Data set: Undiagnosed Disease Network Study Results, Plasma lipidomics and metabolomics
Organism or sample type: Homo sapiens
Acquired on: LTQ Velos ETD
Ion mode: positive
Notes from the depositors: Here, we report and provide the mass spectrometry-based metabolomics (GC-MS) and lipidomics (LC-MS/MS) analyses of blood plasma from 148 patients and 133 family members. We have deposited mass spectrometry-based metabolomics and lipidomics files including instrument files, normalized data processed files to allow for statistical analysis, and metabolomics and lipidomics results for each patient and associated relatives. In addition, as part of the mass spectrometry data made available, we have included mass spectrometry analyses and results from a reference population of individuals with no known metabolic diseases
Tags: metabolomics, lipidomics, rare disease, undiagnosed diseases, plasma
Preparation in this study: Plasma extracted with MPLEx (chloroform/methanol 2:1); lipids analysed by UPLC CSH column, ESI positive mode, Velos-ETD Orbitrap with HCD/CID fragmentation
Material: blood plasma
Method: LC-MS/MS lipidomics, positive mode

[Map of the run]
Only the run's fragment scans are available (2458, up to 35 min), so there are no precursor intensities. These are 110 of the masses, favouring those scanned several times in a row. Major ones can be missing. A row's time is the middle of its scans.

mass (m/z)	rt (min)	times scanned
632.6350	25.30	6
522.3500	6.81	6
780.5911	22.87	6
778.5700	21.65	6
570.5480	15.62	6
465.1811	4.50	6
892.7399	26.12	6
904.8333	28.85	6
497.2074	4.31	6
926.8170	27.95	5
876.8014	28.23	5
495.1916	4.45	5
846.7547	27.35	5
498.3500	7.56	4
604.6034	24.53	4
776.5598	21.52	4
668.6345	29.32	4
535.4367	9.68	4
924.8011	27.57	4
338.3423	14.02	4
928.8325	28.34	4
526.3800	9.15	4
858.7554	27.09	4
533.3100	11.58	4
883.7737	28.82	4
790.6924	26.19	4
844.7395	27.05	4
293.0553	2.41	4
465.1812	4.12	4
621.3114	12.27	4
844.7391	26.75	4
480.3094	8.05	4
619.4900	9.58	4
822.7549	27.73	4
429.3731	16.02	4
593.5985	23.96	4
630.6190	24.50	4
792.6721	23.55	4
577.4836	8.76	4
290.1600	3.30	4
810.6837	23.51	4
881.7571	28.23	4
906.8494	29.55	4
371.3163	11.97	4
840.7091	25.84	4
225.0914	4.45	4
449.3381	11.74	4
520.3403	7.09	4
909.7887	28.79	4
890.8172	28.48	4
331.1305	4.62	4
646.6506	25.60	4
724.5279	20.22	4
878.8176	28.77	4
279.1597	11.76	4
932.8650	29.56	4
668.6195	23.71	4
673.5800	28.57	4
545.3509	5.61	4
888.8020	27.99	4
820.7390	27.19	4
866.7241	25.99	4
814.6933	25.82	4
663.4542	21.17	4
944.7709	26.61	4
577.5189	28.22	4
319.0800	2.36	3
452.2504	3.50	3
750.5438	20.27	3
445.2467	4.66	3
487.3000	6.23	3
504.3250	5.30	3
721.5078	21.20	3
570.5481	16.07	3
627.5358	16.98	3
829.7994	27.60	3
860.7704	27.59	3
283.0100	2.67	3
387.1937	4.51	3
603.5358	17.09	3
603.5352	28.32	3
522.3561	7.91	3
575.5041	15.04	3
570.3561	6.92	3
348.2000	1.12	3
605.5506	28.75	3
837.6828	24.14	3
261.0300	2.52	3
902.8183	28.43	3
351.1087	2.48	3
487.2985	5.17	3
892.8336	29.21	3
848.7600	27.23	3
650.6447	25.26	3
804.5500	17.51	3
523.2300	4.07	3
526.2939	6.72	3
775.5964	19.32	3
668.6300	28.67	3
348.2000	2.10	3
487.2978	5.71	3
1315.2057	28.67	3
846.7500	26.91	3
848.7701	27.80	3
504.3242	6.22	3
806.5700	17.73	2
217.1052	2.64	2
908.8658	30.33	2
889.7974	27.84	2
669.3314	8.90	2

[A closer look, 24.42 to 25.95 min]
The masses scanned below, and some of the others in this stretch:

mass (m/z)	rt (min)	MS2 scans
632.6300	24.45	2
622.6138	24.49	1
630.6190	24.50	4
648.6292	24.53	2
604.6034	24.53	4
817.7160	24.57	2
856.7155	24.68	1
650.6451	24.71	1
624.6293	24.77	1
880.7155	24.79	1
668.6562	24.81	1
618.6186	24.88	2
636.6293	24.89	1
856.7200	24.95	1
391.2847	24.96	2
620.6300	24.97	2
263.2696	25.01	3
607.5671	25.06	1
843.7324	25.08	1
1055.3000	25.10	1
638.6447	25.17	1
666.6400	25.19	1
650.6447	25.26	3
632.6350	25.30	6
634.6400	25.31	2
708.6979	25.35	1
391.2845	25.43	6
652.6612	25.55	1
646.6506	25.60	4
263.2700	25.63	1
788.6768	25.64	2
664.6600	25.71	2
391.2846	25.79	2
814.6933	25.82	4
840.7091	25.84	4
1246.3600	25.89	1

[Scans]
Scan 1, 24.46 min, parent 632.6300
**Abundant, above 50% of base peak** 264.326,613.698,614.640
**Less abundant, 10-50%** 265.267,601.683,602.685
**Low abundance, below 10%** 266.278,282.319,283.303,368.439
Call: Reads as inorganic or metal-containing ion. This scan alone may not settle the call. (p = 0.78)

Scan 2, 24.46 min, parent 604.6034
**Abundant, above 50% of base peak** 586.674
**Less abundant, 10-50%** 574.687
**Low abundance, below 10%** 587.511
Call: Ion formula probably C40H78NO2+. This scan alone may not settle the call. Much of the strong signal is not assigned to this ion.

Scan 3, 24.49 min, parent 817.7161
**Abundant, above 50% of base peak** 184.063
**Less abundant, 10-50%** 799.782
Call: Ion formula C47H98N2O6P+; adduct and structure open. This scan alone may not settle the call.

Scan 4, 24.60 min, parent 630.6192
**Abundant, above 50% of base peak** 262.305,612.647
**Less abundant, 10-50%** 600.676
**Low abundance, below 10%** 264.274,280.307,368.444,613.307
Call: Ion formula C42H80NO2+; adduct and structure open. This scan alone may not settle the call. Much of the strong signal is not assigned to this ion.

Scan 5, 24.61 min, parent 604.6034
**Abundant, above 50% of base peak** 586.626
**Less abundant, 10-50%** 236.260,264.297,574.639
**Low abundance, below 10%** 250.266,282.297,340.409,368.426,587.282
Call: Ion formula probably C40H78NO2+. This scan alone may not settle the call. Much of the strong signal is not assigned to this ion.

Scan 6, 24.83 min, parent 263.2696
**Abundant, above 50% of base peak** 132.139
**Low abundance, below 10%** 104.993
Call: Ion formula probably C14H35N2O2+. (p = 0.74).
Peaks:
132.139 = C7H18NO+

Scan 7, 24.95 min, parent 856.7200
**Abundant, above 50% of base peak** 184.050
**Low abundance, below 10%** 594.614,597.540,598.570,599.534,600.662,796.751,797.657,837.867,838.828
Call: Ion formula probably C50H99NO7P+. This scan alone may not settle the call. (p = 0.73)

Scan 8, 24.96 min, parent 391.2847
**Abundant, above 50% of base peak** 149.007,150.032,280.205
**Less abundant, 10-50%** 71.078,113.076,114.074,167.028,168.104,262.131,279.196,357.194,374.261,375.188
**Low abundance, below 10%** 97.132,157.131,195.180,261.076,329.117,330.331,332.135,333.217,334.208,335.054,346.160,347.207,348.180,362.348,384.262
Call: Ion formula probably C24H39O4+.

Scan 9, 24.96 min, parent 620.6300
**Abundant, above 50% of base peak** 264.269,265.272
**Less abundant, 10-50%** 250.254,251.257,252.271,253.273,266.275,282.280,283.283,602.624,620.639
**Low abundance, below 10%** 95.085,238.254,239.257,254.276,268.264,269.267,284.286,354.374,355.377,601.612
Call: Reads as inorganic or metal-containing ion. This scan alone may not settle the call. (p = 0.78)

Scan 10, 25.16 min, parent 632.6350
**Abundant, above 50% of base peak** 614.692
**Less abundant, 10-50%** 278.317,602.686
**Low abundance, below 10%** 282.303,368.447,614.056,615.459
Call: Ion formula probably C42H82NO2+. This scan alone may not settle the call. Much of the strong signal is not assigned to this ion.

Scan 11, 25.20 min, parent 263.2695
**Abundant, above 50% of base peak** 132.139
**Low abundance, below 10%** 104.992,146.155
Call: Ion formula probably C14H35N2O2+. (p = 0.74).
Peaks:
132.139 = C7H18NO+

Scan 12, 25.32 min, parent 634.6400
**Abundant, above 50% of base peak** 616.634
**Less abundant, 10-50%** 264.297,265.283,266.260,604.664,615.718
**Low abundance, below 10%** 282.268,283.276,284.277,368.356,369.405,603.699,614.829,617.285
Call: Ion formula probably C42H82NO2+. The selected precursor is its M+2 isotope peak.

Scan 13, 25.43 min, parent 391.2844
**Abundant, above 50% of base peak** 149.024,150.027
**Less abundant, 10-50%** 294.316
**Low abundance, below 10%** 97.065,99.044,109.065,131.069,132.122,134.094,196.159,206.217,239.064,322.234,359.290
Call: Likely formula C24H38O4 ([M+H]+, ion C24H39O4+). (p = 0.81).
Peaks:
149.024 = C8H5O3+
109.065 = C7H9O+
99.044 = C5H7O2+
97.065 = C6H9O+
Ranked candidates for C24H38O4 [M+H]+:
Dioctyl Phthalate, CCCCCCCCOC(=O)c1ccccc1C(=O)OCCCCCCCC, p=0.07
Di-n-2-propylpentylphthalate, CCCC(CCC)COC(=O)c1ccccc1C(=O)OCC(CCC)CCC, p=0.06
Diisooctyl phthalate, CC(C)CCCCCOC(=O)c1ccccc1C(=O)OCCCCCC(C)C, p=0.05
none of these, p=0.82

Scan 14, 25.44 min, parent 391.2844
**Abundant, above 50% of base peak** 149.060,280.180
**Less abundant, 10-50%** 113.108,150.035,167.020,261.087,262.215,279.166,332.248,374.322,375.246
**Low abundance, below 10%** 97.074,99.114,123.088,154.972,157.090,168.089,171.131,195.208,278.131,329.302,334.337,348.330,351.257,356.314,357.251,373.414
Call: Ion formula probably C24H39O4+. Much of the strong signal is not assigned to this ion.

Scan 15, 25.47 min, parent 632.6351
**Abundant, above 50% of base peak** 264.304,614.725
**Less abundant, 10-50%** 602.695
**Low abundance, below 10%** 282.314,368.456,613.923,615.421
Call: Ion formula probably C42H82NO2+. This scan alone may not settle the call. Much of the strong signal is not assigned to this ion.

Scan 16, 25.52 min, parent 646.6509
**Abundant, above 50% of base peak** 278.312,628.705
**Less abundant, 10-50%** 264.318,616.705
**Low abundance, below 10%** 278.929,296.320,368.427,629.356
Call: Ion formula C43H84NO2+; adduct and structure open. This scan alone may not settle the call. Much of the strong signal is not assigned to this ion.

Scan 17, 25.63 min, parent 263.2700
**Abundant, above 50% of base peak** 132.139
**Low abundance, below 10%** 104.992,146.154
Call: Ion formula probably C14H35N2O2+. (p = 0.74).
Peaks:
132.139 = C7H18NO+

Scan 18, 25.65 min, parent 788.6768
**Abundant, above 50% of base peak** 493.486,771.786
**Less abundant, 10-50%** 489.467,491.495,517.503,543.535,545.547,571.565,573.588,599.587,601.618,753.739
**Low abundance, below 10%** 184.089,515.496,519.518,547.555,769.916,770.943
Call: Ion formula probably C49H90NO6+. This scan alone may not settle the call.

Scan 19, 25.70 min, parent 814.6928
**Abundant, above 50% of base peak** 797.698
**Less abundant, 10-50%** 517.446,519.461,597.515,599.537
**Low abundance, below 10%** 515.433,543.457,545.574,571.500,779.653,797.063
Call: Ion formula probably C51H92NO6+. Much of the strong signal is not assigned to this ion.

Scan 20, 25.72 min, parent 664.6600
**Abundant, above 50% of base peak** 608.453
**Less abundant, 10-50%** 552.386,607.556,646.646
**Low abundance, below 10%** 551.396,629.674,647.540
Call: Ion formula probably C43H86NO3+. Much of the strong signal is not assigned to this ion.

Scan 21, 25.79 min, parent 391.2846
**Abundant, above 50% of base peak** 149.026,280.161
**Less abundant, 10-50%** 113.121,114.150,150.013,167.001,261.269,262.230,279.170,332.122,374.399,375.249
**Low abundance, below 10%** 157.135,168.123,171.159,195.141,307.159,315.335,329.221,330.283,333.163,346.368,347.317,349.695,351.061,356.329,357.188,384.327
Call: Ion formula probably C24H39O4+. Much of the strong signal is not assigned to this ion.

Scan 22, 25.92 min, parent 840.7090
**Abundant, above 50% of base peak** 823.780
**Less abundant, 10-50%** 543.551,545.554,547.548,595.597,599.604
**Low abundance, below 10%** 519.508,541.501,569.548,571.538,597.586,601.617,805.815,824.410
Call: Ion formula probably C53H94NO6+.

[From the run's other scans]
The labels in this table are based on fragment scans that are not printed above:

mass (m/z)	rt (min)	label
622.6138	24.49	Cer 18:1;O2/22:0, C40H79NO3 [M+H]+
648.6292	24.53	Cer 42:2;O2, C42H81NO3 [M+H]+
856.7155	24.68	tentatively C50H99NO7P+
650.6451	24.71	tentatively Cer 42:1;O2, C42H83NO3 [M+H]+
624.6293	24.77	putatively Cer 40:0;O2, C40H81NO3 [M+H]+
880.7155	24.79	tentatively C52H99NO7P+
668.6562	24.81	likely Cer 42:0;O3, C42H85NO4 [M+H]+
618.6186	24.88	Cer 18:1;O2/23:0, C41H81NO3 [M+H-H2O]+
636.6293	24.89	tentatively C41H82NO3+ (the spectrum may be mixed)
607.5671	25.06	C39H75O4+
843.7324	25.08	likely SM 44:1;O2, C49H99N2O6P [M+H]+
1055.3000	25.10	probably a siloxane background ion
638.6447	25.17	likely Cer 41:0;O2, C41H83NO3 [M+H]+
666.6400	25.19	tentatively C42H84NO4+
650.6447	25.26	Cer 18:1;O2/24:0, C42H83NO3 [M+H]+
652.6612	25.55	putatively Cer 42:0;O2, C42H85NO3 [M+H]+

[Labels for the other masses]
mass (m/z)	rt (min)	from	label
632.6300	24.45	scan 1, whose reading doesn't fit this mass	unlabelled
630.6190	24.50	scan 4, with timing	probably [M+H-H2O]+ of the molecule that gives 648.6292 (Cer 42:2;O2)
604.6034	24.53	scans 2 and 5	tentatively C40H78NO2+ (the spectrum may be mixed)
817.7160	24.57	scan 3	probably C47H98N2O6P+
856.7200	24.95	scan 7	tentatively C50H99NO7P+
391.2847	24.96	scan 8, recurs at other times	tentatively C24H39O4+ (perhaps background, or a peak's tail)
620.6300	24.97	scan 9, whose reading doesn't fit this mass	unlabelled
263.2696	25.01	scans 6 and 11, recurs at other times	tentatively C14H35N2O2+ (perhaps background, or a peak's tail)
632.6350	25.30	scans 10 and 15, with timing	probably [M+H-H2O]+ of the molecule that gives 650.6447 (Cer 18:1;O2/24:0)
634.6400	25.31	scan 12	perhaps an isotope peak of C42H82NO2+
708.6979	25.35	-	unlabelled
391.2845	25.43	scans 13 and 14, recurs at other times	probably C24H38O4 [M+H]+ (perhaps background, or a peak's tail)
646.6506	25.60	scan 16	probably C43H84NO2+ (the spectrum may be mixed)
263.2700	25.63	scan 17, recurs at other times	tentatively C14H35N2O2+ (perhaps background, or a peak's tail)
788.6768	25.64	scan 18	tentatively C49H90NO6+
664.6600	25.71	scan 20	tentatively C43H86NO3+ (the spectrum may be mixed)
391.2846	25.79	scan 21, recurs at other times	tentatively C24H39O4+ (the spectrum may be mixed) (perhaps background, or a peak's tail)
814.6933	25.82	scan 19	tentatively C51H92NO6+ (the spectrum may be mixed)
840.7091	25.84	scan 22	tentatively C53H94NO6+
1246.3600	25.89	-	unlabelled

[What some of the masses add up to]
- At 24.53 min, 2 masses probably come from one molecule, Cer 42:2;O2 (C42H81NO3): 648.6292 [M+H]+ and 630.6190 [M+H-H2O]+.
- At 25.26 min, 2 masses probably come from one molecule, Cer 18:1;O2/24:0 (C42H83NO3): 650.6447 [M+H]+ and 632.6350 [M+H-H2O]+.